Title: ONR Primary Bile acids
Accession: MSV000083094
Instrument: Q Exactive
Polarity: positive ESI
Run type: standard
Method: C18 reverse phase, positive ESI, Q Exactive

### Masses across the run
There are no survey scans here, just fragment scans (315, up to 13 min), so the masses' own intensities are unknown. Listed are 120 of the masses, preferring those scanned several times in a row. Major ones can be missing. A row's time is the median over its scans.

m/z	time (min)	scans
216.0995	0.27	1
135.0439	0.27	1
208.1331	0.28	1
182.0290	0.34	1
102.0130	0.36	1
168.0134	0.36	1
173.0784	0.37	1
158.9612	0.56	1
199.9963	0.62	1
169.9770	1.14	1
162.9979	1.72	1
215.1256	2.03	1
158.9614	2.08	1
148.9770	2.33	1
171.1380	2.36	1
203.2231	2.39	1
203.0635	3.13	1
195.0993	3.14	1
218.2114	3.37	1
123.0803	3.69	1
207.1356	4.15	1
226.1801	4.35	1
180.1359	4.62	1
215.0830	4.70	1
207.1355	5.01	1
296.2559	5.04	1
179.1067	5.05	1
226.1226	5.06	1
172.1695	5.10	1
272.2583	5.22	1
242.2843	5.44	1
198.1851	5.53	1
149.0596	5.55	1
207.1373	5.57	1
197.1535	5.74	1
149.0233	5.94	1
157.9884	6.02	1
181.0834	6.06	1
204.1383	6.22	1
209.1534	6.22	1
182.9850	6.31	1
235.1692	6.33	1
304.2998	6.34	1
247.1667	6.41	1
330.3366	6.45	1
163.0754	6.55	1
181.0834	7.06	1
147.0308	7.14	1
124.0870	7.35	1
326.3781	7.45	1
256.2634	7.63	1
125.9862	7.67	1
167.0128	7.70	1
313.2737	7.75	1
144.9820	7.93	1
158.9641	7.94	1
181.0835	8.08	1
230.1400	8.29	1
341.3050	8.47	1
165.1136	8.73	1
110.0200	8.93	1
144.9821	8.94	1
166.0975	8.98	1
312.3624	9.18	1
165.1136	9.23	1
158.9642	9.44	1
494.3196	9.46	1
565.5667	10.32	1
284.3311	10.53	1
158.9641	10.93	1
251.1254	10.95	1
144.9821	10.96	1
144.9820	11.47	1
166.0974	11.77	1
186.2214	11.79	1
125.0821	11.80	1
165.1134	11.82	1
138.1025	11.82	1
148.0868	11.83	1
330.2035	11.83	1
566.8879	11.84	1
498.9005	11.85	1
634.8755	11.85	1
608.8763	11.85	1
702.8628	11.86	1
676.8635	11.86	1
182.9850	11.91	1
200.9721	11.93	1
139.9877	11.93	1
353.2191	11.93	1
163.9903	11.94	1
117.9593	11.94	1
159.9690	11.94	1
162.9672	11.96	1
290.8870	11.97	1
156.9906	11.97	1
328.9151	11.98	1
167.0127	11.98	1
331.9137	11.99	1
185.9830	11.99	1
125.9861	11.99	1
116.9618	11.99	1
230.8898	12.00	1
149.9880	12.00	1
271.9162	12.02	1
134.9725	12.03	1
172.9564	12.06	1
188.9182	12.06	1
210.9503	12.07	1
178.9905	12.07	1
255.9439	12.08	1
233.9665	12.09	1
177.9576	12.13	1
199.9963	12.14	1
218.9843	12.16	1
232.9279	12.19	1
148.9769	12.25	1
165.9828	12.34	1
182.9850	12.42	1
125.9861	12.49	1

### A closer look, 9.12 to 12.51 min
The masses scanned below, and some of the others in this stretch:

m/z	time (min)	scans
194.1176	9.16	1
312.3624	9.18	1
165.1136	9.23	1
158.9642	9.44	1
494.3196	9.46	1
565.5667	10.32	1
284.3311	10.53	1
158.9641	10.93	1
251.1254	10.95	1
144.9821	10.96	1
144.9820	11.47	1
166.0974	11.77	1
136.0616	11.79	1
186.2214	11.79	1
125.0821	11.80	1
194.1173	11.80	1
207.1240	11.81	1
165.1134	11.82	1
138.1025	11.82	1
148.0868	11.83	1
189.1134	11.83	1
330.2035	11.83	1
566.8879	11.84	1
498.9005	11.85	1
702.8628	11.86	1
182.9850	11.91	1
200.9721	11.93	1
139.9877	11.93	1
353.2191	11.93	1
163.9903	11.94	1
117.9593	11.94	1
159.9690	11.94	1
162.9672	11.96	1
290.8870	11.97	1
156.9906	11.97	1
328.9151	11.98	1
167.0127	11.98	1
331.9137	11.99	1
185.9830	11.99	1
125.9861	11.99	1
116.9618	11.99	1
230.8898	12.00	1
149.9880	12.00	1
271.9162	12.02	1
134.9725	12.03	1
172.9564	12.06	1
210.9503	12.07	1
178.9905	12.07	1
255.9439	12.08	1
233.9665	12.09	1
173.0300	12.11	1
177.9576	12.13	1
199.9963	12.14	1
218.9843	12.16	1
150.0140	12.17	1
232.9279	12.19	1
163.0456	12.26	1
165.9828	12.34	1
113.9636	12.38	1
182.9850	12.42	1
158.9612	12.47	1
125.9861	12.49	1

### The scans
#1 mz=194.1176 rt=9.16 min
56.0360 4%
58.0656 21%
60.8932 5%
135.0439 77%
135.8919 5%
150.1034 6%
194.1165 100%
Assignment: Ion C11H16NO2+, likely [M+H]+ of C11H15NO2; structure open.
Possible structures for C11H15NO2 [M+H]+ (probability): 1,3-Benzodioxolylbutanamine, CCC(N)Cc1ccc2c(c1)OCO2 0.20; 3-[[ethyl(methyl)amino]methyl]benzoic acid, CCN(C)Cc1cccc(C(=O)O)c1 0.04; CNC(C)Cc1cccc(C(=O)O)c1 (in silico) 0.03; other 0.73
Peak formulas, by exact mass: m/z 58.0656 C3H8N+; m/z 135.0439 C8H7O2+ (C3H9N lost); m/z 194.1165 precursor

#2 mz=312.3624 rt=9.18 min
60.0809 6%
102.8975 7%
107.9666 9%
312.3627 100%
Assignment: Tentative composition C21H46N+.

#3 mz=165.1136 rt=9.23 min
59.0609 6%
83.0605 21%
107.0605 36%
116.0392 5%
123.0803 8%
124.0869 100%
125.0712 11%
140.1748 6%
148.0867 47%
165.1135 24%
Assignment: Composition C8H13N4+; not identified further.
Peak formulas, by exact mass: m/z 59.0609 C2H7N2+; m/z 83.0605 C4H7N2+ (C4H6N2 lost); m/z 107.0605 C6H7N2+ (C2H6N2 lost); m/z 124.0869 C6H10N3+ (C2H3N lost); m/z 148.0867 C8H10N3+ (NH3 lost); m/z 165.1135 precursor

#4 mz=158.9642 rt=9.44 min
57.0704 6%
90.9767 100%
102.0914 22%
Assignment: Likely salt cluster ion.

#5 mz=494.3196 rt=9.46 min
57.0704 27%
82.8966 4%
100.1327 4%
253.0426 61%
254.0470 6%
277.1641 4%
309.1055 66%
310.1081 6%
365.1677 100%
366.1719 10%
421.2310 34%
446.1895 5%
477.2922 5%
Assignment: Formula candidates: C30H44N3OS+, score 0.35.

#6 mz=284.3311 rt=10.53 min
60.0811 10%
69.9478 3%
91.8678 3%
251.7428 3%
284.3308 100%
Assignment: Composition C19H42N+; not identified further. Class: Organonitrogen compounds.
Peak formulas, by exact mass: m/z 60.0811 C3H10N+; m/z 284.3308 precursor

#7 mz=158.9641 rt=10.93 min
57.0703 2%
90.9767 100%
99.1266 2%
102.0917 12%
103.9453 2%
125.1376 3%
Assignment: Likely salt cluster ion.

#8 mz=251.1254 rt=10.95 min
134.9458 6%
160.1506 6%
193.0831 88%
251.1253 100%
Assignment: Composition C12H20NaO4+; not identified further.
Peak formulas, by exact mass: m/z 193.0831 C9H14NaO3+ (C3H6O lost); m/z 251.1253 precursor

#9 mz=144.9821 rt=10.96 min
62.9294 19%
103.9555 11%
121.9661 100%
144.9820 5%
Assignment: Likely inorganic or metal-containing ion.

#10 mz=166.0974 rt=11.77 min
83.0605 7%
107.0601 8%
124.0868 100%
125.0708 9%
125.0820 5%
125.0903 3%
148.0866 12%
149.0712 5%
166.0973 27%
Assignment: Composition C8H12N3O+; not identified further.
Peak formulas, by exact mass: m/z 83.0605 C4H7N2+ (C4H5NO lost); m/z 107.0601 C6H7N2+ (C2H5NO lost); m/z 124.0868 C6H10N3+ (C2H2O lost); m/z 125.0708 C6H9N2O+ (C2H3N lost); m/z 148.0866 C8H10N3+ (H2O lost); m/z 149.0712 C8H9N2O+ (NH3 lost); m/z 166.0973 precursor

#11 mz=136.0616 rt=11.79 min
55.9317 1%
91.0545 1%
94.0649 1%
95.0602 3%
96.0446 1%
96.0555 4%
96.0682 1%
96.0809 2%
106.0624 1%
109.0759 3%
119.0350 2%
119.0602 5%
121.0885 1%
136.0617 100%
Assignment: Tentative composition C5H6N5+.

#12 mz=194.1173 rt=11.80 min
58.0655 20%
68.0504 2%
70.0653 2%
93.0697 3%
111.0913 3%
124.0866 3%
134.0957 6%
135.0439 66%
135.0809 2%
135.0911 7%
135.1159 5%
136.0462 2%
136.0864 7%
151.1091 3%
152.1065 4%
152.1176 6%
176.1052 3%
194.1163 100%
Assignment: Ion C11H16NO2+, likely [M+H]+ of C11H15NO2; structure open.
Peak formulas, by exact mass: m/z 58.0655 C3H8N+; m/z 93.0697 C7H9+; m/z 134.0957 C9H12N+ (C2H4O2 lost); m/z 135.0439 C8H7O2+ (C3H9N lost); m/z 135.1159 C10H15+ (CHNO2 lost); m/z 152.1065 C9H14NO+ (C2H2O lost); m/z 194.1163 precursor

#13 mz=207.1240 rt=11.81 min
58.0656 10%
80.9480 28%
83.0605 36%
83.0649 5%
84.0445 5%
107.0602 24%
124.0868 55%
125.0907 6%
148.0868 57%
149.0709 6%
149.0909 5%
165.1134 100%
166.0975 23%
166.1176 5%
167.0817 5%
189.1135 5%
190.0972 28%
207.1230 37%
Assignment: Composition C10H15N4O+; not identified further.
Peak formulas, by exact mass: m/z 58.0656 C3H8N+; m/z 83.0605 C4H7N2+; m/z 84.0445 C4H6NO+; m/z 107.0602 C6H7N2+; m/z 124.0868 C6H10N3+ (C4H5NO lost); m/z 148.0868 C8H10N3+ (C2H5NO lost); m/z 149.0709 C8H9N2O+ (C2H6N2 lost); m/z 165.1134 C8H13N4+ (C2H2O lost); m/z 166.0975 C8H12N3O+ (C2H3N lost); m/z 189.1135 C10H13N4+ (H2O lost); m/z 190.0972 C10H12N3O+ (NH3 lost); m/z 207.1230 precursor

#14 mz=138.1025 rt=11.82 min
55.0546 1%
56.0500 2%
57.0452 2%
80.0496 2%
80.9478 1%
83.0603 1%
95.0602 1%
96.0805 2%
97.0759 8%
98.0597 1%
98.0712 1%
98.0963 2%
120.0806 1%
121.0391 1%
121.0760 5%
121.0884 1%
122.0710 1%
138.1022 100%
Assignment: Composition C7H12N3+; not identified further.
Peak formulas, by exact mass: m/z 55.0546 C4H7+ (C3H5N3 lost); m/z 56.0500 C3H6N+ (C4H6N2 lost); m/z 57.0452 C2H5N2+ (C5H7N lost); m/z 80.0496 C5H6N+ (C2H6N2 lost); m/z 83.0603 C4H7N2+ (C3H5N lost); m/z 95.0602 C5H7N2+ (C2H5N lost); m/z 96.0805 C6H10N+ (CH2N2 lost); m/z 97.0759 C5H9N2+ (C2H3N lost); m/z 98.0712 C4H8N3+ (C3H4 lost); m/z 98.0963 C6H12N+ (CN2 lost); m/z 121.0760 C7H9N2+ (NH3 lost); m/z 122.0710 C6H8N3+ (CH4 lost); m/z 138.1022 precursor

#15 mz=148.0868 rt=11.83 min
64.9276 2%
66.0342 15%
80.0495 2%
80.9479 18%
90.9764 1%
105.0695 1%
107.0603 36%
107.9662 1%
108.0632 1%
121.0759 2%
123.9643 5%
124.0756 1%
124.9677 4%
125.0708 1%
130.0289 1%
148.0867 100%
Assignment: Composition C8H10N3+; not identified further.
Peak formulas, by exact mass: m/z 66.0342 C4H4N+ (C4H6N2 lost); m/z 80.0495 C5H6N+ (C3H4N2 lost); m/z 107.0603 C6H7N2+ (C2H3N lost); m/z 121.0759 C7H9N2+ (HCN lost); m/z 148.0867 precursor

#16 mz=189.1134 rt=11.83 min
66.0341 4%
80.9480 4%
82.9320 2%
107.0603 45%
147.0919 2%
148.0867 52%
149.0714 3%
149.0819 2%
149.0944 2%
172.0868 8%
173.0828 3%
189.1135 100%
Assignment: Composition C10H13N4+; not identified further.
Peak formulas, by exact mass: m/z 66.0341 C4H4N+; m/z 107.0603 C6H7N2+ (C4H6N2 lost); m/z 148.0867 C8H10N3+ (C2H3N lost); m/z 149.0819 C7H9N4+ (C3H4 lost); m/z 172.0868 C10H10N3+ (NH3 lost); m/z 173.0828 C9H9N4+ (CH4 lost); m/z 189.1135 precursor

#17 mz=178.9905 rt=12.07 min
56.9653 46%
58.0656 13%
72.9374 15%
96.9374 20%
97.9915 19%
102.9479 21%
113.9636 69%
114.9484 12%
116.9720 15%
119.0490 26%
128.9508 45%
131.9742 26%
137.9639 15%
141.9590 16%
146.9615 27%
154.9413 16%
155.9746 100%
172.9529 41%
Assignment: Likely inorganic or metal-containing ion.

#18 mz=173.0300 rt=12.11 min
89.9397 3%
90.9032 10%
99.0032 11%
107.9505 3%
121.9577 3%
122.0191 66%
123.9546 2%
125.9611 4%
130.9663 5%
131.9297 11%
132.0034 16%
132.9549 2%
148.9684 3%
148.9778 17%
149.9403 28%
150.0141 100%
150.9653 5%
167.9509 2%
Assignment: Likely inorganic or metal-containing ion. This scan alone may not settle the call.

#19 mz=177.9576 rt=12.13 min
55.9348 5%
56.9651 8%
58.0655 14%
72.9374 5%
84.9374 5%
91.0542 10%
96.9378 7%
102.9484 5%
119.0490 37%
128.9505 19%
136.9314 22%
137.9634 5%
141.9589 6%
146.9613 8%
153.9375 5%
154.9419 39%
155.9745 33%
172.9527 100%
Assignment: Likely inorganic or metal-containing ion.

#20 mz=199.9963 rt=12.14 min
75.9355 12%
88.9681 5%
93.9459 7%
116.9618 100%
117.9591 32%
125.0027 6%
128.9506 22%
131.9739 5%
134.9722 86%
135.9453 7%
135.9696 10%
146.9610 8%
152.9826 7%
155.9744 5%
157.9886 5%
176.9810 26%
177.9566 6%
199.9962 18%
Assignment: Likely inorganic or metal-containing ion.

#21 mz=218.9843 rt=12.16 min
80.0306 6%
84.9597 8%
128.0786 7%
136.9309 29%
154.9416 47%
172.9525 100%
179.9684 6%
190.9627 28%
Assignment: Likely inorganic or metal-containing ion.

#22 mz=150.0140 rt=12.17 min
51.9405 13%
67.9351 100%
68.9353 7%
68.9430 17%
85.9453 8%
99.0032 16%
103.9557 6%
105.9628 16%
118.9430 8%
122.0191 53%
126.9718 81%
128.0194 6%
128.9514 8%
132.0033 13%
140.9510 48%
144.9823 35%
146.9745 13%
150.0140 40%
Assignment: Likely inorganic or metal-containing ion.

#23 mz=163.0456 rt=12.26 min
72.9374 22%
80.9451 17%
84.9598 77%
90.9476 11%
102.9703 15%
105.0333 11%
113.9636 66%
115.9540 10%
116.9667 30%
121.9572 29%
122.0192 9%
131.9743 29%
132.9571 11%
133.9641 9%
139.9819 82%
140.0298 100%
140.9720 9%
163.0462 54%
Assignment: Likely inorganic or metal-containing ion. This scan alone may not settle the call.

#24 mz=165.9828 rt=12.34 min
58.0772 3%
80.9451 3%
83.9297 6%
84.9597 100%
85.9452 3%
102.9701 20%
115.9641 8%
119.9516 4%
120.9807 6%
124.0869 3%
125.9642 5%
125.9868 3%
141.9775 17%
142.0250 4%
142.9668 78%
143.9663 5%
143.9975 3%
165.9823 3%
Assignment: Likely inorganic or metal-containing ion.

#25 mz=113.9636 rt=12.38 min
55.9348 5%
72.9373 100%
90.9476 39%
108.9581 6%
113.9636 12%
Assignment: Probably not a sample metabolite as such: iron adduct ion, FeC2H4NO+.

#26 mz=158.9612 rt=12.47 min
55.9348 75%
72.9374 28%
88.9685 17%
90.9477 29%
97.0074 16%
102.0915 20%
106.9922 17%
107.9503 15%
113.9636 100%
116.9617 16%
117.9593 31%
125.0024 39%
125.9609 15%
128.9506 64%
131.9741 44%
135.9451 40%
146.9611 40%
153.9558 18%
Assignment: Likely inorganic or metal-containing ion.

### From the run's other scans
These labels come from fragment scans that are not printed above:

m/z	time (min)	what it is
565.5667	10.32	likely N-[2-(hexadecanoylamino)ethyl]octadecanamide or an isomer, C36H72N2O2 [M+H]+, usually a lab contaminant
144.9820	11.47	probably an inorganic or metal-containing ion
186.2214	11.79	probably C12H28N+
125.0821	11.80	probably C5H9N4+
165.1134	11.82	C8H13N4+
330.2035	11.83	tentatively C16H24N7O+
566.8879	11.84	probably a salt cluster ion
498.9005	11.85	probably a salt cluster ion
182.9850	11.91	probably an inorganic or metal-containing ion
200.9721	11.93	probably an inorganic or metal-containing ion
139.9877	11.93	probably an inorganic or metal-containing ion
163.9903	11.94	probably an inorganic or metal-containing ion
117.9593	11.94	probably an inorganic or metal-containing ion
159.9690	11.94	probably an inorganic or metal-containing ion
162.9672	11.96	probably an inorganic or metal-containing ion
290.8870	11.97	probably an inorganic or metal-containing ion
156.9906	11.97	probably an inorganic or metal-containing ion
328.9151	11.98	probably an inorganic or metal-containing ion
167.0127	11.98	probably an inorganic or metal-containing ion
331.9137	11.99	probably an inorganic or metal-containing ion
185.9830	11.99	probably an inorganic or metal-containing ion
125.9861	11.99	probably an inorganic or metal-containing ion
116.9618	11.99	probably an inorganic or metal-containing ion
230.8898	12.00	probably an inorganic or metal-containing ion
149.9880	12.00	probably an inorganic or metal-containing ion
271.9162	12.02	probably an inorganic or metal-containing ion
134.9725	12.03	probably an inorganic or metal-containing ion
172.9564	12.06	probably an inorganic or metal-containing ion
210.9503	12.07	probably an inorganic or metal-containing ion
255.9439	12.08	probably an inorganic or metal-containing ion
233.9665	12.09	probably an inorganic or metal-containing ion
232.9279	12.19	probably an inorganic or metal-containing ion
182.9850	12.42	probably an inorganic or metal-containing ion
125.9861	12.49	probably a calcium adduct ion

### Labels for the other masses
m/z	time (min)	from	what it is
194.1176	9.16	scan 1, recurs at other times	probably C11H15NO2 [M+H]+ (perhaps background, or a peak's tail)
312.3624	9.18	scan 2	tentatively C21H46N+
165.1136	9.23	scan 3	C8H13N4+
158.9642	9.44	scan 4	probably a salt cluster ion
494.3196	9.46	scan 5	unknown
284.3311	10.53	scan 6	C19H42N+
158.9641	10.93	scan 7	probably a salt cluster ion
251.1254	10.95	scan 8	C12H20NaO4+
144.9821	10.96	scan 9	probably an inorganic or metal-containing ion
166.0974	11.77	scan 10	C8H12N3O+
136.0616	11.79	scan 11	tentatively C5H6N5+
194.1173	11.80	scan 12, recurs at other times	probably C11H15NO2 [M+H]+ (perhaps background, or a peak's tail)
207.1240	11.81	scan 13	C10H15N4O+
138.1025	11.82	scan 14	C7H12N3+
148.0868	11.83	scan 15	C8H10N3+
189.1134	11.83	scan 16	C10H13N4+
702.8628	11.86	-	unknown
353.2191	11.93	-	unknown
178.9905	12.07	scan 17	probably an inorganic or metal-containing ion
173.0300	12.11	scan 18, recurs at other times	probably an inorganic or metal-containing ion (perhaps background, or a peak's tail)
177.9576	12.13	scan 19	probably an inorganic or metal-containing ion
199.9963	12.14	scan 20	probably an inorganic or metal-containing ion
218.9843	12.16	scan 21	probably an inorganic or metal-containing ion
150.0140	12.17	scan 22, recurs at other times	probably an inorganic or metal-containing ion (perhaps background, or a peak's tail)
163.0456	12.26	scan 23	probably an inorganic or metal-containing ion
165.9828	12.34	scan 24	probably an inorganic or metal-containing ion
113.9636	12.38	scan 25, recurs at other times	probably an iron adduct ion (perhaps background, or a peak's tail)
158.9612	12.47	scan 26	probably an inorganic or metal-containing ion